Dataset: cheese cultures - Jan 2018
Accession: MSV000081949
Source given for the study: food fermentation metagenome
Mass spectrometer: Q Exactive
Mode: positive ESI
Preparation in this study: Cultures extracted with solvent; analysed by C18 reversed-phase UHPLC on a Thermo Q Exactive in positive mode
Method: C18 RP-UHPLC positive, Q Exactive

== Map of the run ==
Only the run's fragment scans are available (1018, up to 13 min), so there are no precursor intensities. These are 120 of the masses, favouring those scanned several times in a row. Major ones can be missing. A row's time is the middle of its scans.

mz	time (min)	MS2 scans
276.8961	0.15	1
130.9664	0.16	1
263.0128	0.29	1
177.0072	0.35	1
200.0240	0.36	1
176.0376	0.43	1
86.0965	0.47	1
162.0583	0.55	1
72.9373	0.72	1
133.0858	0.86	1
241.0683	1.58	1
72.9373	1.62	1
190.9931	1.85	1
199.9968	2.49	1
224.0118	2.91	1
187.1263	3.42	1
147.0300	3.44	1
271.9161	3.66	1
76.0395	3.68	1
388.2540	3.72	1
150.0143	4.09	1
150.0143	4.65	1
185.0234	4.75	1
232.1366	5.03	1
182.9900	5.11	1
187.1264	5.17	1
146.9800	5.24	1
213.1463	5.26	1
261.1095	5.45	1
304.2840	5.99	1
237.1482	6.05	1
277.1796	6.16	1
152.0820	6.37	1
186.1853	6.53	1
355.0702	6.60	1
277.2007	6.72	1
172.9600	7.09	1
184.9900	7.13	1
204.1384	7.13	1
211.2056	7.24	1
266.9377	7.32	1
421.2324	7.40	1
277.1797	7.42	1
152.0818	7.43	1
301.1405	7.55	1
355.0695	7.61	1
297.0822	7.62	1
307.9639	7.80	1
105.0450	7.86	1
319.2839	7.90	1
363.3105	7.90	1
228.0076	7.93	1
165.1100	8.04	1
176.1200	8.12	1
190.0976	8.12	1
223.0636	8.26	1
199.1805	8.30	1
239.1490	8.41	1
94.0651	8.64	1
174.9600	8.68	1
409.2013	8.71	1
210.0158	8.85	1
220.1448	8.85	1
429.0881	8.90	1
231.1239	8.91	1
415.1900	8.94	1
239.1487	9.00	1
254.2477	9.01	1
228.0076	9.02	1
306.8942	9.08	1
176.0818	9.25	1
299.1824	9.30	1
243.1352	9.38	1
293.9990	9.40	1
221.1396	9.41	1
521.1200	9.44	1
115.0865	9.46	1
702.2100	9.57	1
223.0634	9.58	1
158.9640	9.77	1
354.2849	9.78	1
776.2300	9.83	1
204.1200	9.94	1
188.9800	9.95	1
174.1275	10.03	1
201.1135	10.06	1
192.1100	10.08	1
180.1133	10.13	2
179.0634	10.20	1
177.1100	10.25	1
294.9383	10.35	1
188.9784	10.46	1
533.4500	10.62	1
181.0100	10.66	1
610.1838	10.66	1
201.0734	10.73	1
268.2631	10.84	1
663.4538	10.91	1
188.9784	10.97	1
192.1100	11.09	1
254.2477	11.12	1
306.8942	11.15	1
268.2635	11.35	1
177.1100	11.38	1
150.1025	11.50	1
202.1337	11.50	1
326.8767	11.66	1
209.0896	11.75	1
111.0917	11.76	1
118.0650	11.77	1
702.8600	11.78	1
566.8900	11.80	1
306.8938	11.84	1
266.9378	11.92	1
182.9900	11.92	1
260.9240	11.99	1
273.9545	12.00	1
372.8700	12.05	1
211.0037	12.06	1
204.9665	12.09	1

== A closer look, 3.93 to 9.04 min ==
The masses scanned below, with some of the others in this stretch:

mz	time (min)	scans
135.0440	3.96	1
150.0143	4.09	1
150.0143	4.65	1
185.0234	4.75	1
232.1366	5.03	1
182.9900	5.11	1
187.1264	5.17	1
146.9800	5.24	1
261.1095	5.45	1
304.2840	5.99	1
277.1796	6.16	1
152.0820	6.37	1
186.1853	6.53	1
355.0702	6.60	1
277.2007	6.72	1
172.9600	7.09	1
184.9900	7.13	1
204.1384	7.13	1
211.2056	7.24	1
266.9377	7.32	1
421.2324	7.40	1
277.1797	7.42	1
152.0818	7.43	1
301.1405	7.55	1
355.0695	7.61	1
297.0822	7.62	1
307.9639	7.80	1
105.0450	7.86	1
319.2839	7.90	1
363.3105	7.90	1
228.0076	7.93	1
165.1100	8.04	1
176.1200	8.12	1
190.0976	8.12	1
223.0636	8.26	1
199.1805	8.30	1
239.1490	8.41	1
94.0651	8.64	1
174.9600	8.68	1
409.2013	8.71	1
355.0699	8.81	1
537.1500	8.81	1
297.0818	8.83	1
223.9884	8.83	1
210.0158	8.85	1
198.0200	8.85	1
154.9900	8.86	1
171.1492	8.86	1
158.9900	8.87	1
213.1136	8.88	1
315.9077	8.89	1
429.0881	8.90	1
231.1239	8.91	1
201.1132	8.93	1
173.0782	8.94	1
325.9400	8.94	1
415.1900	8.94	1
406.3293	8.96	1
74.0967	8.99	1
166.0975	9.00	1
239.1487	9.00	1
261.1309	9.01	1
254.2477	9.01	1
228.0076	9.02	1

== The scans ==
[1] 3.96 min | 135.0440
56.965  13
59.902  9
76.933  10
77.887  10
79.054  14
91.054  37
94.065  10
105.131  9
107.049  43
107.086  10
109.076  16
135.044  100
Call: The ion is C8H7O2+.
Peak assignments:
- m/z 135.044 C8H7O2+ precursor
- m/z 107.049 C7H7O+ (loss of CO)
- m/z 91.054 C7H7+ (loss of CO2)
- m/z 79.054 C6H7+ (loss of C2O2)
Ranked candidates for C8H6O2 [M+H]+:
- 33% Phthalide, O=C1OCc2ccccc21
- 67% other

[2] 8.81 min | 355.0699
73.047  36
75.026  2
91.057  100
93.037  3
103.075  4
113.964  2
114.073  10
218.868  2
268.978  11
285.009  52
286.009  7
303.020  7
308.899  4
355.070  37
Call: Reads as siloxane background ion.

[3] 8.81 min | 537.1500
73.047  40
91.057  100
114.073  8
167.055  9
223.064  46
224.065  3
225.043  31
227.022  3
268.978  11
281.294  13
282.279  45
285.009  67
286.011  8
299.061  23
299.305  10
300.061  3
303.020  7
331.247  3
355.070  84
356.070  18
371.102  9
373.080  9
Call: Reads as siloxane background ion.

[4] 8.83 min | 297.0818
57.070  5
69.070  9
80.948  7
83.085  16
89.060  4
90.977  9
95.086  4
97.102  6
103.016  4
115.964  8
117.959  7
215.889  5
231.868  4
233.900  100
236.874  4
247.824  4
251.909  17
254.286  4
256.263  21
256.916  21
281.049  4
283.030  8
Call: Reads as metal adduct ion. A better scan would help confirm this.

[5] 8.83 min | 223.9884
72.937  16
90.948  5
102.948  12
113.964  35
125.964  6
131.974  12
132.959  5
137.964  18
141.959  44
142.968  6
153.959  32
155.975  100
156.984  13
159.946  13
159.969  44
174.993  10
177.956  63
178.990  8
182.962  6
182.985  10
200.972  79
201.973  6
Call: Reads as inorganic or metal-containing ion.

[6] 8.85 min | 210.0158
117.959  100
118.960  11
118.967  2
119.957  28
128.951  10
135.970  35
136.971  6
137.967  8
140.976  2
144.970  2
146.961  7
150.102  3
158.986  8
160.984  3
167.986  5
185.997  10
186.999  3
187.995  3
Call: Reads as inorganic or metal-containing ion.

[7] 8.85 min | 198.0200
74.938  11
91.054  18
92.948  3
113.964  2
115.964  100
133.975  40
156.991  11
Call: Reads as inorganic or metal-containing ion.

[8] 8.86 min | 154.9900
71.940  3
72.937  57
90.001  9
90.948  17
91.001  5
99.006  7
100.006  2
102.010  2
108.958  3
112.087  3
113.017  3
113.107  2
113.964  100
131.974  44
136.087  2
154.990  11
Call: Reads as inorganic or metal-containing ion.

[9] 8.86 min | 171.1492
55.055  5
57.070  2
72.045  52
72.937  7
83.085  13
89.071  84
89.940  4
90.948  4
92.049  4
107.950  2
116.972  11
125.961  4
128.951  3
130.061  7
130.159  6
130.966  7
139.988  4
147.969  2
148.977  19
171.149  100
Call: Tentatively 3-Cyclohexyl-1,1-dimethylurea, CN(C)C(=O)NC1CCCCC1 (C9H18N2O, [M+H]+).
Peak assignments:
- m/z 171.149 C9H19N2O+ precursor
- m/z 92.049 C6H6N+
- m/z 89.071 C3H9N2O+ (loss of C6H10)
- m/z 83.085 C6H11+ (loss of C3H8N2O)
- m/z 72.045 C3H6NO+ (loss of C6H13N)
- m/z 55.055 C4H7+
Ranked candidates for C9H18N2O [M+H]+:
- 58% 3-Cyclohexyl-1,1-dimethylurea, CN(C)C(=O)NC1CCCCC1
- 42% other

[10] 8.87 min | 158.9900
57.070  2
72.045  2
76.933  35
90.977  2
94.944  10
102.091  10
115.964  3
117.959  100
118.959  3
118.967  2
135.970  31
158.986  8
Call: Reads as inorganic or metal-containing ion.

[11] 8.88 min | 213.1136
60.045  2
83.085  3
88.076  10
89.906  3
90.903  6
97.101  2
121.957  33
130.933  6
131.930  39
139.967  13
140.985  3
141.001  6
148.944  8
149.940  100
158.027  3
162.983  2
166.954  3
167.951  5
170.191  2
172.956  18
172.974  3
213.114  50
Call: Reads as inorganic or metal-containing ion. A better scan would help confirm this.

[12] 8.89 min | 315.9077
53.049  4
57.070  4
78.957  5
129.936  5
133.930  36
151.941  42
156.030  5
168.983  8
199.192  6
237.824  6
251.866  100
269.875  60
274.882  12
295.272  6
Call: Reads as inorganic or metal-containing ion.

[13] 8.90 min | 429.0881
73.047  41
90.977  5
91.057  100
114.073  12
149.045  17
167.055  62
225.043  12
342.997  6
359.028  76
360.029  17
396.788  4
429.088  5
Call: Reads as siloxane background ion.

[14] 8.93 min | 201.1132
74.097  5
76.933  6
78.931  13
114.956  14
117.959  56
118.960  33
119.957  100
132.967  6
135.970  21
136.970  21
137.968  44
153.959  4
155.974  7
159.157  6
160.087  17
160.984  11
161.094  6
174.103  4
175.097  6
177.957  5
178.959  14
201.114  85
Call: Reads as inorganic or metal-containing ion.

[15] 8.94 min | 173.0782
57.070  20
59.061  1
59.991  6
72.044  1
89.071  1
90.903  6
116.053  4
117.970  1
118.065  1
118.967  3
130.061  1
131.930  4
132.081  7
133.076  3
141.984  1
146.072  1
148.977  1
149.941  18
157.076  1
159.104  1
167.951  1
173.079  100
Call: Reads as inorganic or metal-containing ion. A better scan would help confirm this.

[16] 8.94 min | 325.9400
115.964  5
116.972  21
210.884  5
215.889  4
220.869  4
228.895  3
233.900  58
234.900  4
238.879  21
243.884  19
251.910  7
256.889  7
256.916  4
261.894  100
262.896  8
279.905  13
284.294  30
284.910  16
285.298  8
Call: Reads as inorganic or metal-containing ion.

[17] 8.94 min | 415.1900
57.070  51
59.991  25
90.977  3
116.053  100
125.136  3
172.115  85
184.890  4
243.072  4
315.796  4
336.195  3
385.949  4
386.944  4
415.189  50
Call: Ranked ion formulas (unconfirmed): C19H31N2O6S+, score 0.26. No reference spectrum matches.

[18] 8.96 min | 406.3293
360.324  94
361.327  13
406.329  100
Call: Tentative composition C23H45NNaO3+.
Peak assignments:
- m/z 406.329 C23H45NNaO3+ precursor
- m/z 360.324 C22H43NNaO+ (loss of CH2O2)
Ranked candidates for C23H45NO3 [M+Na]+:
- 8% 11-(dodecanoylamino)undecanoic acid, CCCCCCCCCCCC(=O)NCCCCCCCCCCC(=O)O
- 4% Serinolamide A, CCCCCCCCCCCCCC=CCCC(=O)N(C)C(CO)COC
- 88% other

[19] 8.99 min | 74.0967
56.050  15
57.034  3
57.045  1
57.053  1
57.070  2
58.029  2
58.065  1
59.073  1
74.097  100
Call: Tentative composition C4H12N+.

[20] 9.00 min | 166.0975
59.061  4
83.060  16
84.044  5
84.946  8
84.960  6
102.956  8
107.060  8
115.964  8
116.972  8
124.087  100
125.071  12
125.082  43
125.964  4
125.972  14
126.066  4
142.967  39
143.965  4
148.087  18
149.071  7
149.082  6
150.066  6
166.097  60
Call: C8H12N3O+; most likely C8H11N3O as [M+H]+. No structure assigned.
Peak assignments:
- m/z 166.097 C8H12N3O+ precursor
- m/z 150.066 C7H8N3O+ (loss of CH4)
- m/z 149.071 C8H9N2O+ (loss of NH3)
- m/z 148.087 C8H10N3+ (loss of H2O)
- m/z 125.071 C6H9N2O+ (loss of C2H3N)
- m/z 124.087 C6H10N3+ (loss of C2H2O)
- m/z 107.060 C6H7N2+ (loss of C2H5NO)
- m/z 84.044 C4H6NO+ (loss of C4H6N2)
- m/z 83.060 C4H7N2+ (loss of C4H5NO)
- m/z 59.061 C2H7N2+

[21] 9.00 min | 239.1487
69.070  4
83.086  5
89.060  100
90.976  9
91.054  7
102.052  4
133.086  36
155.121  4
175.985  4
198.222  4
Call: Tentatively pentaethylene glycol, OCCOCCOCCOCCOCCO (C10H22O6, [M+H]+). Likely class: Organooxygen compounds.
Peak assignments:
- m/z 133.086 C6H13O3+
- m/z 91.054 C7H7+
- m/z 89.060 C4H9O2+
- m/z 83.086 C6H11+
Ranked candidates for C10H22O6 [M+H]+:
- 65% pentaethylene glycol, OCCOCCOCCOCCOCCO
- 35% other

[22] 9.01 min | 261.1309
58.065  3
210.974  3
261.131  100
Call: Comes out with scan 21, and the two masses fit one molecule, C10H22O6, as [M+H]+ there and [M+Na]+ here. So this ion is probably C10H22NaO6+.

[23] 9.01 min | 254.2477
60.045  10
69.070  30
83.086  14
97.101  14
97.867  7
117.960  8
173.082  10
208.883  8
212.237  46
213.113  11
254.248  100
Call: C16H32NO+; most likely C16H31NO as [M+H]+. No structure assigned.
Peak assignments:
- m/z 254.248 C16H32NO+ precursor
- m/z 212.237 C14H30N+ (loss of C2H2O)
- m/z 97.101 C7H13+
- m/z 83.086 C6H11+
- m/z 69.070 C5H9+
- m/z 60.045 C2H6NO+
Ranked candidates for C16H31NO [M+H]+:
- 12% N-(2-cyclohexyl-2-propylpentyl)acetamide, CCCC(CCC)(CNC(C)=O)C1CCCCC1
- 88% other

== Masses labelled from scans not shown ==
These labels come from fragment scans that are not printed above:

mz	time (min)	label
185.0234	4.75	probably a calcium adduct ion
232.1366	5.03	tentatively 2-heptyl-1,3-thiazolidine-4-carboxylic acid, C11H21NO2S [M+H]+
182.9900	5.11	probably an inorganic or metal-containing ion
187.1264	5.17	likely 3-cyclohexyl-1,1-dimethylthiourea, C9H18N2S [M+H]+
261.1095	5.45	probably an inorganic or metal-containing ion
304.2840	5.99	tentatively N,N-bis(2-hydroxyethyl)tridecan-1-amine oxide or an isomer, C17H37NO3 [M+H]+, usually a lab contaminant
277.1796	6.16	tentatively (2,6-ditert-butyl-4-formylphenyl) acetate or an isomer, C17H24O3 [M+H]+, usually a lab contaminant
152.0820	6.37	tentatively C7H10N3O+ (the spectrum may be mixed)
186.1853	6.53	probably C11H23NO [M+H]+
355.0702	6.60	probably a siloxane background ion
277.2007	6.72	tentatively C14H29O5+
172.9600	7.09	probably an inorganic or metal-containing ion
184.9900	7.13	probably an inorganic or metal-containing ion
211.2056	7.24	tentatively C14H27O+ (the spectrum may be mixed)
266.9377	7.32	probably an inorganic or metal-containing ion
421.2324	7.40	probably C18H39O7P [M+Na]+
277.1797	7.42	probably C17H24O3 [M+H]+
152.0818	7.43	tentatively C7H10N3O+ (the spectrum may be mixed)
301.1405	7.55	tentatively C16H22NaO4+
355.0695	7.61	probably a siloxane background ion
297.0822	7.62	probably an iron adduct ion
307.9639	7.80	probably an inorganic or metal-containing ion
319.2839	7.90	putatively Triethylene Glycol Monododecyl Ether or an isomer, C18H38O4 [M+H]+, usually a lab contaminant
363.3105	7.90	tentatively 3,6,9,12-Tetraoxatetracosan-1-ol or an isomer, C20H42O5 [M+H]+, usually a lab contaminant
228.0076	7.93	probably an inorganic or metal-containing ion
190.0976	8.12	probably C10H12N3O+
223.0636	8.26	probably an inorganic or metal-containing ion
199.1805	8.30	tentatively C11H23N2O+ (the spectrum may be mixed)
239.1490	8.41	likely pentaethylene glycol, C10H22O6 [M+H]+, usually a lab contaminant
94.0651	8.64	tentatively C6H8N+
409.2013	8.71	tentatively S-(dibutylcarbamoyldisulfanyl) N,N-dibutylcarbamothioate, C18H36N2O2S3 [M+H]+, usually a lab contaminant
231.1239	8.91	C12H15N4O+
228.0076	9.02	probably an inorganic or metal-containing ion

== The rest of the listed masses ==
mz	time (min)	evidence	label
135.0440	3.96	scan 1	C8H7O2+
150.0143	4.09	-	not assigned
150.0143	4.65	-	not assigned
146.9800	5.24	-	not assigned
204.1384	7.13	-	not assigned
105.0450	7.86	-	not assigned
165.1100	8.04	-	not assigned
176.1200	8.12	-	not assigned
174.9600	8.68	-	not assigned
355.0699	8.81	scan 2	probably a siloxane background ion
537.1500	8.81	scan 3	probably a siloxane background ion
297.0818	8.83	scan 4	probably a metal adduct ion
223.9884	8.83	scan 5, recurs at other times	probably an inorganic or metal-containing ion (perhaps background, or a peak's tail)
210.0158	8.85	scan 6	probably an inorganic or metal-containing ion
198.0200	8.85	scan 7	probably an inorganic or metal-containing ion
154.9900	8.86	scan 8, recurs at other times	probably an inorganic or metal-containing ion (perhaps background, or a peak's tail)
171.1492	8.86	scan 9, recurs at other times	tentatively 3-Cyclohexyl-1,1-dimethylurea, C9H18N2O [M+H]+ (perhaps background, or a peak's tail)
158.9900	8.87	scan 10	probably an inorganic or metal-containing ion
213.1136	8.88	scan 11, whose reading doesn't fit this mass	not assigned
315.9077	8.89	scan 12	probably an inorganic or metal-containing ion
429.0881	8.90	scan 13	probably a siloxane background ion
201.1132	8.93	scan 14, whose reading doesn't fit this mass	not assigned
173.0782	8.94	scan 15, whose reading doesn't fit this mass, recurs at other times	not assigned (perhaps background, or a peak's tail)
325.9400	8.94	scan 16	probably an inorganic or metal-containing ion
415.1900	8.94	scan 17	not assigned
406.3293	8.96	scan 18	tentatively C23H45NNaO3+
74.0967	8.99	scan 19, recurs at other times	tentatively C4H12N+ (perhaps background, or a peak's tail)
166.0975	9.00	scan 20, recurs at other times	probably C8H11N3O [M+H]+ (perhaps background, or a peak's tail)
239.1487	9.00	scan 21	tentatively pentaethylene glycol, C10H22O6 [M+H]+, usually a lab contaminant
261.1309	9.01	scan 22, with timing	probably [M+Na]+ of the molecule that gives 239.1487 (tentatively pentaethylene glycol), usually a lab contaminant
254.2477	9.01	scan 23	probably C16H31NO [M+H]+

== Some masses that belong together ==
- At 9.00 min, 2 masses probably come from one molecule, tentatively pentaethylene glycol (C10H22O6), usually a lab contaminant: 239.1487 [M+H]+ and 261.1309 [M+Na]+.